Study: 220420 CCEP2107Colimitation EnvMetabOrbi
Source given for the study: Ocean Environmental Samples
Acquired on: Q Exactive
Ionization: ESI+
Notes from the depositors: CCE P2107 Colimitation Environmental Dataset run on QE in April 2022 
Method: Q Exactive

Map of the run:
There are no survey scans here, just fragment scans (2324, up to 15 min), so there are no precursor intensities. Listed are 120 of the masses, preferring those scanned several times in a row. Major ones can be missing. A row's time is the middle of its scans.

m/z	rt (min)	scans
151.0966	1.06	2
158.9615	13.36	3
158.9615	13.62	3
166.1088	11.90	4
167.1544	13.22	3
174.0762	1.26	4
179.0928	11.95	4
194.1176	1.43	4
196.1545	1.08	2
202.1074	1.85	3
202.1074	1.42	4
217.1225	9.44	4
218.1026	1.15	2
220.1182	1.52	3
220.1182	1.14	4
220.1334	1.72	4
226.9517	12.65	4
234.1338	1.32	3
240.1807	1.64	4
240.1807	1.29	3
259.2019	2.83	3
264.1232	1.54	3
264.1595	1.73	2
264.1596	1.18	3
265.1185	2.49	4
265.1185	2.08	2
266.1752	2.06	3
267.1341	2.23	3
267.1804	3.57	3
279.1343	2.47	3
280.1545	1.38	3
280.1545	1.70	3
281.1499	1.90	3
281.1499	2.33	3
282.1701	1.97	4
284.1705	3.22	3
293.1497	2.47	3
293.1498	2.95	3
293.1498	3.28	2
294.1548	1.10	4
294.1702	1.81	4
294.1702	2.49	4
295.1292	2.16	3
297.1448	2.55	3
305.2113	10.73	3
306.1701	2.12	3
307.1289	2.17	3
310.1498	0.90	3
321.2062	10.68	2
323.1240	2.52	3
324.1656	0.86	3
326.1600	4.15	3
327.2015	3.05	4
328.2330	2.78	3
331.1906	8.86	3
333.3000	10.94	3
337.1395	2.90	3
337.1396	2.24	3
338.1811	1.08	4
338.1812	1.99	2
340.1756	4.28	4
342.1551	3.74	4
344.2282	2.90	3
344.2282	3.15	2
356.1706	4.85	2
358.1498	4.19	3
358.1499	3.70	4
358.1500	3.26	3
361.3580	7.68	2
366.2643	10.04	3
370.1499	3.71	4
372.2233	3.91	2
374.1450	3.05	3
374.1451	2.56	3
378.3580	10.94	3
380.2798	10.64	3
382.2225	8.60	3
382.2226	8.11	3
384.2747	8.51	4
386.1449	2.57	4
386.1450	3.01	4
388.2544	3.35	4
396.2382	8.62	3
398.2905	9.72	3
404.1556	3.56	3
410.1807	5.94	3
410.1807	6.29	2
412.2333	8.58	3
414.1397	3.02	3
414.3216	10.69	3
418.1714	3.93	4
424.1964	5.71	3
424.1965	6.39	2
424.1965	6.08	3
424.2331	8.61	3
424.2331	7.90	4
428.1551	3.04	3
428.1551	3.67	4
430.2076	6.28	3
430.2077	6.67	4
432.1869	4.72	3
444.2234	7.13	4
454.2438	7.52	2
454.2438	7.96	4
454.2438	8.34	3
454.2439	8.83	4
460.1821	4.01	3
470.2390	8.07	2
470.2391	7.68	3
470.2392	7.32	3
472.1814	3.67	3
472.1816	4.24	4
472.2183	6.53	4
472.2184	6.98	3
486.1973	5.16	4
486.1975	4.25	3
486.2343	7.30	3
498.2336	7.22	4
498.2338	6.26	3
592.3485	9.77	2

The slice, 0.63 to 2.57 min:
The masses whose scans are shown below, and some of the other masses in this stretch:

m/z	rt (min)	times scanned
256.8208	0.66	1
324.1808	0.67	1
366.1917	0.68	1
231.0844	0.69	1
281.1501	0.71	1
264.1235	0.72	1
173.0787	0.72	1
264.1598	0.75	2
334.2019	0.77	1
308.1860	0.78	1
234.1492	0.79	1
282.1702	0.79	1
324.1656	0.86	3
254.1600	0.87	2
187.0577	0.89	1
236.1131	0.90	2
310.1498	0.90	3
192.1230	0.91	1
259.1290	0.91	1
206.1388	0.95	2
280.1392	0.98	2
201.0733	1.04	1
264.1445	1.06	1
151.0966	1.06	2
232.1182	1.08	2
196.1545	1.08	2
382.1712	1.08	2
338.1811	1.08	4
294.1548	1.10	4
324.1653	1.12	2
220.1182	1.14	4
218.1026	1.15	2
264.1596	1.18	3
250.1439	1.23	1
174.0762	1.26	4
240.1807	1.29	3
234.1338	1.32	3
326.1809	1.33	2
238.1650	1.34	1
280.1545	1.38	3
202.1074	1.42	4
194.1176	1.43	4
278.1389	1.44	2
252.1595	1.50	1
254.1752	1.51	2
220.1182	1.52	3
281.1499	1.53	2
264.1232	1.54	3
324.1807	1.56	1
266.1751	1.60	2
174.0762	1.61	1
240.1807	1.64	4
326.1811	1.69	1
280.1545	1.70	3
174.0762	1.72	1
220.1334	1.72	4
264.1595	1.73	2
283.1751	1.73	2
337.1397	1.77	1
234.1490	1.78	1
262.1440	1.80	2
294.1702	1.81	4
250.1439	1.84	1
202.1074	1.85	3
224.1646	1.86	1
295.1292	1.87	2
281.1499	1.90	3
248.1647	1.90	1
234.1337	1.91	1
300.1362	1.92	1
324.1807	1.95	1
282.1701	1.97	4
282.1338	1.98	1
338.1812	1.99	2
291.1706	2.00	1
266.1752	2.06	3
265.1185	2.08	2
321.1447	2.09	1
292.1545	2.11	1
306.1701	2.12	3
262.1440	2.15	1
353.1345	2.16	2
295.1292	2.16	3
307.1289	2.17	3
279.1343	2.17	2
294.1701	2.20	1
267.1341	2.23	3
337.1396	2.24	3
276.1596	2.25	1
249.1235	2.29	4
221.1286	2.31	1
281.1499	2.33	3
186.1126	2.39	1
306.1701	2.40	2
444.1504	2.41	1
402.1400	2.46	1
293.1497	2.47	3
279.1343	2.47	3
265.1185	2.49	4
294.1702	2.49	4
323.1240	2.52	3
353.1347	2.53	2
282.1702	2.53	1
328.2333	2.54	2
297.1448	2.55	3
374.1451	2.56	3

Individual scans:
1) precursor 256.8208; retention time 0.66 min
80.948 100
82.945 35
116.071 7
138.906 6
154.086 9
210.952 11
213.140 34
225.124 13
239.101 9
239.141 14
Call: Reads as inorganic or metal-containing ion. This scan alone may not settle the call.

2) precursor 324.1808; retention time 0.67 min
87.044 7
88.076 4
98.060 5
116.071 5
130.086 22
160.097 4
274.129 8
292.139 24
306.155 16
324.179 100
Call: Tentative composition C17H26NO5+. This scan alone may not settle the call.
Peak assignments:
324.179 C17H26NO5+ precursor
160.097 C7H14NO3+
130.086 C6H12NO2+
116.071 C5H10NO2+
98.060 C5H8NO+
88.076 C4H10NO+
87.044 C4H7O2+

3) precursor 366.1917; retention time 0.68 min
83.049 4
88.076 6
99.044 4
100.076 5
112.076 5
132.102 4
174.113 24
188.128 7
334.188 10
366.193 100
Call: Tentative composition C19H28NO6+.
Peak assignments:
366.193 C19H28NO6+ precursor
188.128 C9H18NO3+
174.113 C8H16NO3+
132.102 C6H14NO2+
112.076 C6H10NO+
100.076 C5H10NO+
99.044 C5H7O2+
88.076 C4H10NO+
83.049 C5H7O+

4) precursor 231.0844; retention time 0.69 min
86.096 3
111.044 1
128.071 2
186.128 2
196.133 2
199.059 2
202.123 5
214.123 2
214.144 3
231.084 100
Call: Mass differences fit CH4O to 199.059. Fragments with one fitting formula: 128.071 C6H10NO2+.

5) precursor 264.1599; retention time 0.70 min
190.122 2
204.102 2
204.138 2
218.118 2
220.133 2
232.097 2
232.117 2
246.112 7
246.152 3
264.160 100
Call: Tentative composition C15H22NO3+.
Peak assignments:
264.160 C15H22NO3+ precursor
220.133 C13H18NO2+ (C2H4O lost)
218.118 C13H16NO2+ (C2H6O lost)
204.138 C13H18NO+ (C2H4O2 lost)
204.102 C12H14NO2+ (C3H8O lost)
190.122 C12H16NO+ (C3H6O2 lost)

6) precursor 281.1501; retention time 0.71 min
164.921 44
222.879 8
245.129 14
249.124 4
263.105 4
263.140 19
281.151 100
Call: Tentative composition C14H21N2O4+. This scan alone may not settle the call.

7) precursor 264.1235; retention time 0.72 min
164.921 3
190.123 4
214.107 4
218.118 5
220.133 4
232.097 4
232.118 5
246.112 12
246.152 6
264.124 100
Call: Tentative composition C14H18NO4+.
Peak assignments:
264.124 C14H18NO4+ precursor
246.112 C14H16NO3+ (H2O lost)
232.097 C13H14NO3+ (CH4O lost)
220.133 C13H18NO2+ (CO2 lost)
218.118 C13H16NO2+ (CH2O2 lost)
214.107 C10H16NO4+ (C4H2 lost)
190.123 C12H16NO+ (C2H2O3 lost)

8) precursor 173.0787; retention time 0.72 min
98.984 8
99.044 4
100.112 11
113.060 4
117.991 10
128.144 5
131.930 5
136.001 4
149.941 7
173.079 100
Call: Tentative composition C6H14NaO4+. Another ion of the same compound would help confirm this.

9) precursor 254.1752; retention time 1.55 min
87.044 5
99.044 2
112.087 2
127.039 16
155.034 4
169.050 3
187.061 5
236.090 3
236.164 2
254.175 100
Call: Tentative composition C14H24NO3+.
Peak assignments:
254.175 C14H24NO3+ precursor
236.164 C14H22NO2+ (H2O lost)
127.039 C6H7O3+
99.044 C5H7O2+
87.044 C4H7O2+

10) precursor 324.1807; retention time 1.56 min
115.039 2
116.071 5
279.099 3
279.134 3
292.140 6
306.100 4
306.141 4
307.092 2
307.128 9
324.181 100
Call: Tentative composition C17H26NO5+. This scan alone may not settle the call.

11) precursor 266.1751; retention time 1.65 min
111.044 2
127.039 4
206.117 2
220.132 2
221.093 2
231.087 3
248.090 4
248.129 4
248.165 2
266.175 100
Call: Tentative composition C15H24NO3+.

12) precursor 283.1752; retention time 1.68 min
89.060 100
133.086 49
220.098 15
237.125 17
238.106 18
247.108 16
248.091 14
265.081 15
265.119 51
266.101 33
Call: Fragments with one fitting formula: 133.086 C6H13O3+, 89.060 C4H9O2+. Commonly read as 133.086 (polyethylene glycol unit), 89.060 (polyethylene glycol unit), though other structures fit.

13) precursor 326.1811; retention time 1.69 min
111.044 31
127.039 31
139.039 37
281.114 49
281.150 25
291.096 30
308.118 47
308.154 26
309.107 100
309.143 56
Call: Tentative composition C13H28NO8+. The call may need more than this one scan.

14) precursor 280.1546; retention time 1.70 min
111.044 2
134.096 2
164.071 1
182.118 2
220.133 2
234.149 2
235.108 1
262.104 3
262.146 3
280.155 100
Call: Ion formula C15H22NO4+; adduct and structure open.
Peak assignments:
280.155 C15H22NO4+ precursor
234.149 C14H20NO2+ (CH2O2 lost)
220.133 C13H18NO2+ (C2H4O2 lost)
182.118 C10H16NO2+ (C5H6O2 lost)
164.071 C9H10NO2+
134.096 C9H12N+
111.044 C6H7O2+

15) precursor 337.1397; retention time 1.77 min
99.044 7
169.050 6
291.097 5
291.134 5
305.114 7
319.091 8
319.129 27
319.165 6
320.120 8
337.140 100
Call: C16H21N2O6+; most likely C16H20N2O6 as [M+H]+. No structure assigned.
Peak assignments:
337.140 C16H21N2O6+ precursor
319.129 C16H19N2O5+ (H2O lost)
305.114 C15H17N2O5+ (CH4O lost)
291.134 C15H19N2O4+ (CH2O2 lost)
291.097 C14H15N2O5+ (C2H6O lost)
169.050 C8H9O4+
99.044 C5H7O2+

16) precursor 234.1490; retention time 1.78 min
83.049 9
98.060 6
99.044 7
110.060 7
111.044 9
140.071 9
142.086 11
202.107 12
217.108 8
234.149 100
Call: Ion formula C14H20NO2+; adduct and structure open. This scan alone may not settle the call.
Peak assignments:
234.149 C14H20NO2+ precursor
142.086 C7H12NO2+ (C7H8 lost)
140.071 C7H10NO2+ (C7H10 lost)
111.044 C6H7O2+
110.060 C6H8NO+
99.044 C5H7O2+
98.060 C5H8NO+
83.049 C5H7O+

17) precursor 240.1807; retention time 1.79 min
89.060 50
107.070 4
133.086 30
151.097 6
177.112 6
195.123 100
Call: Likely 3,6,9,12-Tetraoxatetradecan-1-ol, CCOCCOCCOCCOCCO (C10H22O5, [M+NH4]+). Likely class: Organooxygen compounds.
Peak assignments:
195.123 C8H19O5+ (C2H7N lost)
177.112 C8H17O4+
151.097 C6H15O4+ from *OCCOCCOCCO
107.070 C4H11O3+ from *OCCOCCO
89.060 C4H9O2+
Chance of each structure for C10H22O5 [M+NH4]+:
3,6,9,12-Tetraoxatetradecan-1-ol, CCOCCOCCOCCOCCO, p=73%
none of these, p=27%

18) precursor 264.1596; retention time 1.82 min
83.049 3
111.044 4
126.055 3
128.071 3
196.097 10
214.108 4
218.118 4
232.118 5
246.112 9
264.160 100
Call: Tentative composition C15H22NO3+.
Peak assignments:
264.160 C15H22NO3+ precursor
218.118 C13H16NO2+ (C2H6O lost)
196.097 C10H14NO3+ (C5H8 lost)
128.071 C6H10NO2+
126.055 C6H8NO2+
111.044 C6H7O2+
83.049 C5H7O+

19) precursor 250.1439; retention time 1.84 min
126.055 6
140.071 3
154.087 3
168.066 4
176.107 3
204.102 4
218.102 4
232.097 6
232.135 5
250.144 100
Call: Ion formula C14H20NO3+; adduct and structure open.
Peak assignments:
250.144 C14H20NO3+ precursor
204.102 C12H14NO2+ (C2H6O lost)
176.107 C11H14NO+ (C3H6O2 lost)
168.066 C8H10NO3+ (C6H10 lost)
154.087 C8H12NO2+ (C6H8O lost)
140.071 C7H10NO2+
126.055 C6H8NO2+

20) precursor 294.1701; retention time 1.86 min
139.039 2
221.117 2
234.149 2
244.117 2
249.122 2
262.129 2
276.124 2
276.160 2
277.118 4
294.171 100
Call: Tentative composition C16H24NO4+.
Peak assignments:
294.171 C16H24NO4+ precursor
276.160 C16H22NO3+ (H2O lost)
234.149 C14H20NO2+ (C2H4O2 lost)
221.117 C13H17O3+ (C3H7NO lost)
139.039 C7H7O3+

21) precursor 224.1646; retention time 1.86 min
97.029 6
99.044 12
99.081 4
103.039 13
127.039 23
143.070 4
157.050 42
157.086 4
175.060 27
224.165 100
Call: Tentative composition C13H22NO2+. Another ion of the same compound would help confirm this.

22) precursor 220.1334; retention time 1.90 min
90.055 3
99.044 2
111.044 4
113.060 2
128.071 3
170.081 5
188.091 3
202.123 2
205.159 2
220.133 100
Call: C13H18NO2+; most likely C13H17NO2 as [M+H]+. No structure assigned.
Peak assignments:
220.133 C13H18NO2+ precursor
202.123 C13H16NO+ (H2O lost)
128.071 C6H10NO2+ (C7H8 lost)
113.060 C6H9O2+
111.044 C6H7O2+
99.044 C5H7O2+
90.055 C3H8NO2+

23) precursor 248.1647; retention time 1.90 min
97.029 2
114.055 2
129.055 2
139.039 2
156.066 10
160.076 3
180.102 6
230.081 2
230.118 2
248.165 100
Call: Ion formula C15H22NO2+; adduct and structure open.

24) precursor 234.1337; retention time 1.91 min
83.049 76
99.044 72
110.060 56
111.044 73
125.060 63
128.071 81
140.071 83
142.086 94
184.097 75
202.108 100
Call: Tentatively N-(4-hydroxy-2,5-dimethoxy-6-methyloxan-3-yl)acetamide, COC1OC(C)C(OC)C(O)C1NC(C)=O or a related isomer (C10H19NO5, [M+H]+). Likely class: Organooxygen compounds.
Peak assignments:
202.108 C9H16NO4+ (CH4O lost)
184.097 C9H14NO3+
142.086 C7H12NO2+ (C3H8O3 lost)
140.071 C7H10NO2+
128.071 C6H10NO2+
125.060 C7H9O2+
111.044 C6H7O2+
110.060 C6H8NO+
99.044 C5H7O2+
83.049 C5H7O+

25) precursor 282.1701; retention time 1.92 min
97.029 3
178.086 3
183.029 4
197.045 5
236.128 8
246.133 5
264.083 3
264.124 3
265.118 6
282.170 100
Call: C15H24NO4+; most likely C15H23NO4 as [M+H]+. No structure assigned.
Peak assignments:
282.170 C15H24NO4+ precursor
236.128 C13H18NO3+ (C2H6O lost)
178.086 C10H12NO2+
97.029 C5H5O2+

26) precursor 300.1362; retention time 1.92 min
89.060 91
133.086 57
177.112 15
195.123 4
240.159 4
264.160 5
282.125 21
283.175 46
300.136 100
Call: Mass differences fit H2O to 282.125. Fragments with one fitting formula: 133.086 C6H13O3+, 89.060 C4H9O2+. Commonly read as 133.086 (polyethylene glycol unit), 89.060 (polyethylene glycol unit), though other structures fit.

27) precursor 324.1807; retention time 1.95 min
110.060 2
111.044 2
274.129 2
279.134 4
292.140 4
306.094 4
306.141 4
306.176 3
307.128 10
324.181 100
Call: Tentative composition C17H26NO5+. Another ion of the same compound would help confirm this.

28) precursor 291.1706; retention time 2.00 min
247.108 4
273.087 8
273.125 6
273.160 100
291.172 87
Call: Tentatively Procaterol, CCC(NC(C)C)C(O)c1ccc(O)c2nc(O)ccc12 or a related isomer (C16H22N2O3, [M+H]+).
Peak assignments:
291.172 C16H23N2O3+ precursor
273.160 C16H21N2O2+ (H2O lost)
247.108 C13H15N2O3+ (C3H8 lost)
Chance of each structure for C16H22N2O3 [M+H]+:
Procaterol, CCC(NC(C)C)C(O)c1ccc(O)c2nc(O)ccc12, p=38%
CC1CC23NC4CCN2C(=O)CCC32C(CC(=O)C42)C1O (in silico), p=3%
none of these, p=59%

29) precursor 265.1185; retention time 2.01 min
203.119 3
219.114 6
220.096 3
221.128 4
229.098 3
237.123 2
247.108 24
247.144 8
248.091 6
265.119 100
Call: Ion formula C13H17N2O4+; adduct and structure open. This scan alone may not settle the call.
Peak assignments:
265.119 C13H17N2O4+ precursor
248.091 C13H14NO4+ (NH3 lost)
247.108 C13H15N2O3+ (H2O lost)
237.123 C12H17N2O3+ (CO lost)
229.098 C13H13N2O2+ (2 H2O lost)
221.128 C12H17N2O2+ (CO2 lost)
219.114 C12H15N2O2+ (CH2O2 lost)
203.119 C12H15N2O+ (CH2O3 lost)

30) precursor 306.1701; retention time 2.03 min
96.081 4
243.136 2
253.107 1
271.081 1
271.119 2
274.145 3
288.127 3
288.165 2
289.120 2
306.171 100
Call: C17H24NO4+; most likely C17H23NO4 as [M+H]+. No structure assigned.

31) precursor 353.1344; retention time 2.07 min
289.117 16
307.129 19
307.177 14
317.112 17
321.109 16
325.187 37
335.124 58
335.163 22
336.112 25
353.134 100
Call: Tentative composition C16H21N2O7+.
Peak assignments:
353.134 C16H21N2O7+ precursor
335.124 C16H19N2O6+ (H2O lost)
321.109 C15H17N2O6+ (CH4O lost)
307.129 C15H19N2O5+ (CH2O2 lost)
289.117 C12H19NO7+•

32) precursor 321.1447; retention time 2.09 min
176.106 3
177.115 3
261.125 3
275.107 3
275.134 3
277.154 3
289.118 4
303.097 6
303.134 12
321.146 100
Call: C16H21N2O5+; most likely C16H20N2O5 as [M+H]+. No structure assigned.
Peak assignments:
321.146 C16H21N2O5+ precursor
303.134 C16H19N2O4+ (H2O lost)
289.118 C15H17N2O4+ (CH4O lost)
277.154 C15H21N2O3+ (CO2 lost)
177.115 C11H15NO+•
176.106 C11H14NO+

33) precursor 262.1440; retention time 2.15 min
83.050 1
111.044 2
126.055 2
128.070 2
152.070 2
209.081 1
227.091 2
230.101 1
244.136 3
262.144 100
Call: C15H20NO3+; most likely C15H19NO3 as [M+H]+. No structure assigned. This scan alone may not settle the call.
Peak assignments:
262.144 C15H20NO3+ precursor
152.070 C8H10NO2+
128.070 C6H10NO2+
126.055 C6H8NO2+
111.044 C6H7O2+
83.050 C5H7O+

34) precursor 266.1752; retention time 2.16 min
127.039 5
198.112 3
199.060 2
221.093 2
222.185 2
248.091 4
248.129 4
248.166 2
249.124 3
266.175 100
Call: Tentative composition C15H24NO3+.

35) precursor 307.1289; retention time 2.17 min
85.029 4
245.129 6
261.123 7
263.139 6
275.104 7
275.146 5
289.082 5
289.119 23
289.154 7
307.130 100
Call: Ion formula C15H19N2O5+; adduct and structure open. This scan alone may not settle the call.
Peak assignments:
307.130 C15H19N2O5+ precursor
289.119 C15H17N2O4+ (H2O lost)
275.104 C14H15N2O4+ (CH4O lost)
263.139 C14H19N2O3+ (CO2 lost)
261.123 C14H17N2O3+ (CH2O2 lost)
245.129 C14H17N2O2+ (CH2O3 lost)
85.029 C4H5O2+

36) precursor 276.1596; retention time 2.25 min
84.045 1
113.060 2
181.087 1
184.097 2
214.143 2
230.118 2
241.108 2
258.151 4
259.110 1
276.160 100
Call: Ion formula C16H22NO3+; adduct and structure open.
Peak assignments:
276.160 C16H22NO3+ precursor
230.118 C14H16NO2+ (C2H6O lost)
184.097 C9H14NO3+ (C7H8 lost)
181.087 C10H13O3+ (C6H9N lost)
113.060 C6H9O2+
84.045 C4H6NO+

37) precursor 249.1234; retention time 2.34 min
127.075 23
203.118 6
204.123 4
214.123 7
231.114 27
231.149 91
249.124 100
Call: Ion formula C13H17N2O3+; adduct and structure open.

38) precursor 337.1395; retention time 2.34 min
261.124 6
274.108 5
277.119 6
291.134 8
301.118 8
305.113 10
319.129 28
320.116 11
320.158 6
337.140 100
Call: C16H21N2O6+; most likely C16H20N2O6 as [M+H]+. No structure assigned.
Peak assignments:
337.140 C16H21N2O6+ precursor
319.129 C16H19N2O5+ (H2O lost)
305.113 C15H17N2O5+ (CH4O lost)
301.118 C16H17N2O4+ (2 H2O lost)
291.134 C15H19N2O4+ (CH2O2 lost)
277.119 C14H17N2O4+ (C2H4O2 lost)
274.108 C15H16NO4+ (CH5NO2 lost)
261.124 C14H17N2O3+ (C2H4O3 lost)

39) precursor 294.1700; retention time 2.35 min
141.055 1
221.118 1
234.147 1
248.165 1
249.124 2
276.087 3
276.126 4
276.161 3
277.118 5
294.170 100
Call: Tentative composition C16H24NO4+.
Peak assignments:
294.170 C16H24NO4+ precursor
276.161 C16H22NO3+ (H2O lost)
248.165 C15H22NO2+ (CH2O2 lost)
221.118 C13H17O3+ (C3H7NO lost)
141.055 C7H9O3+

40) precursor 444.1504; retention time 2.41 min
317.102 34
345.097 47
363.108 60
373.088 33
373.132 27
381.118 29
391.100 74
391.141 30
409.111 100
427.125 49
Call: C19H26NO11+; most likely C19H22O11 as [M+NH4]+. No structure assigned.
Peak assignments:
427.125 C19H23O11+ (NH3 lost)
381.118 C18H21O9+ (CH5NO2 lost)
363.108 C18H19O8+
345.097 C18H17O7+
317.102 C17H17O6+

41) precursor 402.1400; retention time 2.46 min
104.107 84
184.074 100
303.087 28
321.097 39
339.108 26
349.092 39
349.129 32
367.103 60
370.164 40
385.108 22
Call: Mass differences fit H2O + NH3 to 367.103. Candidate ion formulas, none certain: C17H24NO10+, score 0.65. If C17H24NO10+: peaks explained: 367.103 C17H19O9+, 349.092 C17H17O8+, 339.108 C16H19O8+, 321.097 C16H17O7+, 303.087 C16H15O6+.

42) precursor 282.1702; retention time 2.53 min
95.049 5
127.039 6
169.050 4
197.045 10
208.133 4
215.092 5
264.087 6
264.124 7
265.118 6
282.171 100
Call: C15H24NO4+; most likely C15H23NO4 as [M+H]+. No structure assigned.

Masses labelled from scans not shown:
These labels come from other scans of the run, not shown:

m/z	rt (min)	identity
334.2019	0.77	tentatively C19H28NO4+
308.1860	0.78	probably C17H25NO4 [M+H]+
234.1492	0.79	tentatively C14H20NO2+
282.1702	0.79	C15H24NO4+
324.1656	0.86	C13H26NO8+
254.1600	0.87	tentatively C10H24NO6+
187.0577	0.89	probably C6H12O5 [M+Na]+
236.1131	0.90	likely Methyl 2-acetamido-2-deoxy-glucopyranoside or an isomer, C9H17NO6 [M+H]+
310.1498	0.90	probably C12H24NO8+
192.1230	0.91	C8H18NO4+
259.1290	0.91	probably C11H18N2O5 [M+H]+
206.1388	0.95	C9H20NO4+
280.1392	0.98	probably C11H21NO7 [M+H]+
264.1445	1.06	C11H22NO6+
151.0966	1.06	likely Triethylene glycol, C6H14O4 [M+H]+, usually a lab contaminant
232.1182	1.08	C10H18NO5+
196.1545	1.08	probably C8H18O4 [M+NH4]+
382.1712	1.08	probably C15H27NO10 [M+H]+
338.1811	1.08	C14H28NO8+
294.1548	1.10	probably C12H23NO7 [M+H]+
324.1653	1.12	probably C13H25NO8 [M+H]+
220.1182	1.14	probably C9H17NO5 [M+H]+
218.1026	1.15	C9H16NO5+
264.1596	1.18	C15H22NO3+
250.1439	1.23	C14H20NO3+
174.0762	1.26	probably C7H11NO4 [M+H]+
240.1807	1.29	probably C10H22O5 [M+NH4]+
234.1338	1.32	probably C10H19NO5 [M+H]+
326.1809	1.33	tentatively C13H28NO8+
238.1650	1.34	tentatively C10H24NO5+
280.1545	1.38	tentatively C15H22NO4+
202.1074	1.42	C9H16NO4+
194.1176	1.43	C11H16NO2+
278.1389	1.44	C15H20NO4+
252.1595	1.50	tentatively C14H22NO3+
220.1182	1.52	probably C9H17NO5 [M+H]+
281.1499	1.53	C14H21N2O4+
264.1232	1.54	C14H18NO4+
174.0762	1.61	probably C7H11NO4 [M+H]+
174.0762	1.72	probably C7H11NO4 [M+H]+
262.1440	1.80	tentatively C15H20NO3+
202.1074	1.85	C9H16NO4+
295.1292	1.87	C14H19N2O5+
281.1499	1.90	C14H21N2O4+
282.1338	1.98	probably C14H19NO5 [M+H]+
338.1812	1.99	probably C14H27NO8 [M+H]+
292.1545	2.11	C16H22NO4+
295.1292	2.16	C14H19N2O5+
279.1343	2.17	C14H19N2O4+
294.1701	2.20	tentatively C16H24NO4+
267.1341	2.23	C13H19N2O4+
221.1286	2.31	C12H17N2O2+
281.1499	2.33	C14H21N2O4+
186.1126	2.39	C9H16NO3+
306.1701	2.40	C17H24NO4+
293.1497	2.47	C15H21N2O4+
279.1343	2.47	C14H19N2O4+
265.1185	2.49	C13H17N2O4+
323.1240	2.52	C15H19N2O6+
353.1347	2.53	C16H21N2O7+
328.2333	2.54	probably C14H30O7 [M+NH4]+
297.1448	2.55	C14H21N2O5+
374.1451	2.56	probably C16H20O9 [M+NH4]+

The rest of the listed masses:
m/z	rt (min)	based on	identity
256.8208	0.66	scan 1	probably an inorganic or metal-containing ion
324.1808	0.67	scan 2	tentatively C17H26NO5+
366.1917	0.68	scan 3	tentatively C19H28NO6+
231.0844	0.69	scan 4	unknown
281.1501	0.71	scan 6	tentatively C14H21N2O4+
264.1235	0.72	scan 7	tentatively C14H18NO4+
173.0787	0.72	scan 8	tentatively C6H14NaO4+
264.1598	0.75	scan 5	tentatively C15H22NO3+
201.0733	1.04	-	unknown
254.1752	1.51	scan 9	tentatively C14H24NO3+
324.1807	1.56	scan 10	tentatively C17H26NO5+
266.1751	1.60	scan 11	tentatively C15H24NO3+
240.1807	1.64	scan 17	likely 3,6,9,12-Tetraoxatetradecan-1-ol, C10H22O5 [M+NH4]+, usually a lab contaminant
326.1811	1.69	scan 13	tentatively C13H28NO8+
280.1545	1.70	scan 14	C15H22NO4+
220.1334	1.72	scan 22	probably C13H17NO2 [M+H]+
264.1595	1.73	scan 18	tentatively C15H22NO3+
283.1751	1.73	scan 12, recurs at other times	unknown (perhaps background, or a peak's tail)
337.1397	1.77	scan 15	probably C16H20N2O6 [M+H]+
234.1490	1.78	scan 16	probably C14H20NO2+
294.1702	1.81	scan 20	tentatively C16H24NO4+
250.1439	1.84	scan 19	C14H20NO3+
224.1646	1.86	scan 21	tentatively C13H22NO2+
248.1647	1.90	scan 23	probably C15H22NO2+
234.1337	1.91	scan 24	tentatively N-(4-hydroxy-2,5-dimethoxy-6-methyloxan-3-yl)acetamide or an isomer, C10H19NO5 [M+H]+
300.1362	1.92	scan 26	unknown
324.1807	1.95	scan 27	tentatively C17H26NO5+
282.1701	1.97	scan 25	probably C15H23NO4 [M+H]+
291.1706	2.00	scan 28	tentatively Procaterol or an isomer, C16H22N2O3 [M+H]+
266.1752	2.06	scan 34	tentatively C15H24NO3+
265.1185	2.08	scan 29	probably C13H17N2O4+
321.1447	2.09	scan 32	probably C16H20N2O5 [M+H]+
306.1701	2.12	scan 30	probably C17H23NO4 [M+H]+
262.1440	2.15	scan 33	probably C15H19NO3 [M+H]+
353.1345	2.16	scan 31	tentatively C16H21N2O7+
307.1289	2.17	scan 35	probably C15H19N2O5+
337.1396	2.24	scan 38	probably C16H20N2O6 [M+H]+
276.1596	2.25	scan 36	C16H22NO3+
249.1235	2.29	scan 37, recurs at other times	probably C13H17N2O3+ (perhaps background, or a peak's tail)
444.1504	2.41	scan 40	probably C19H22O11 [M+NH4]+
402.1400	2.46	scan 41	unknown
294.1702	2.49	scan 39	tentatively C16H24NO4+
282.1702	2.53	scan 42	probably C15H23NO4 [M+H]+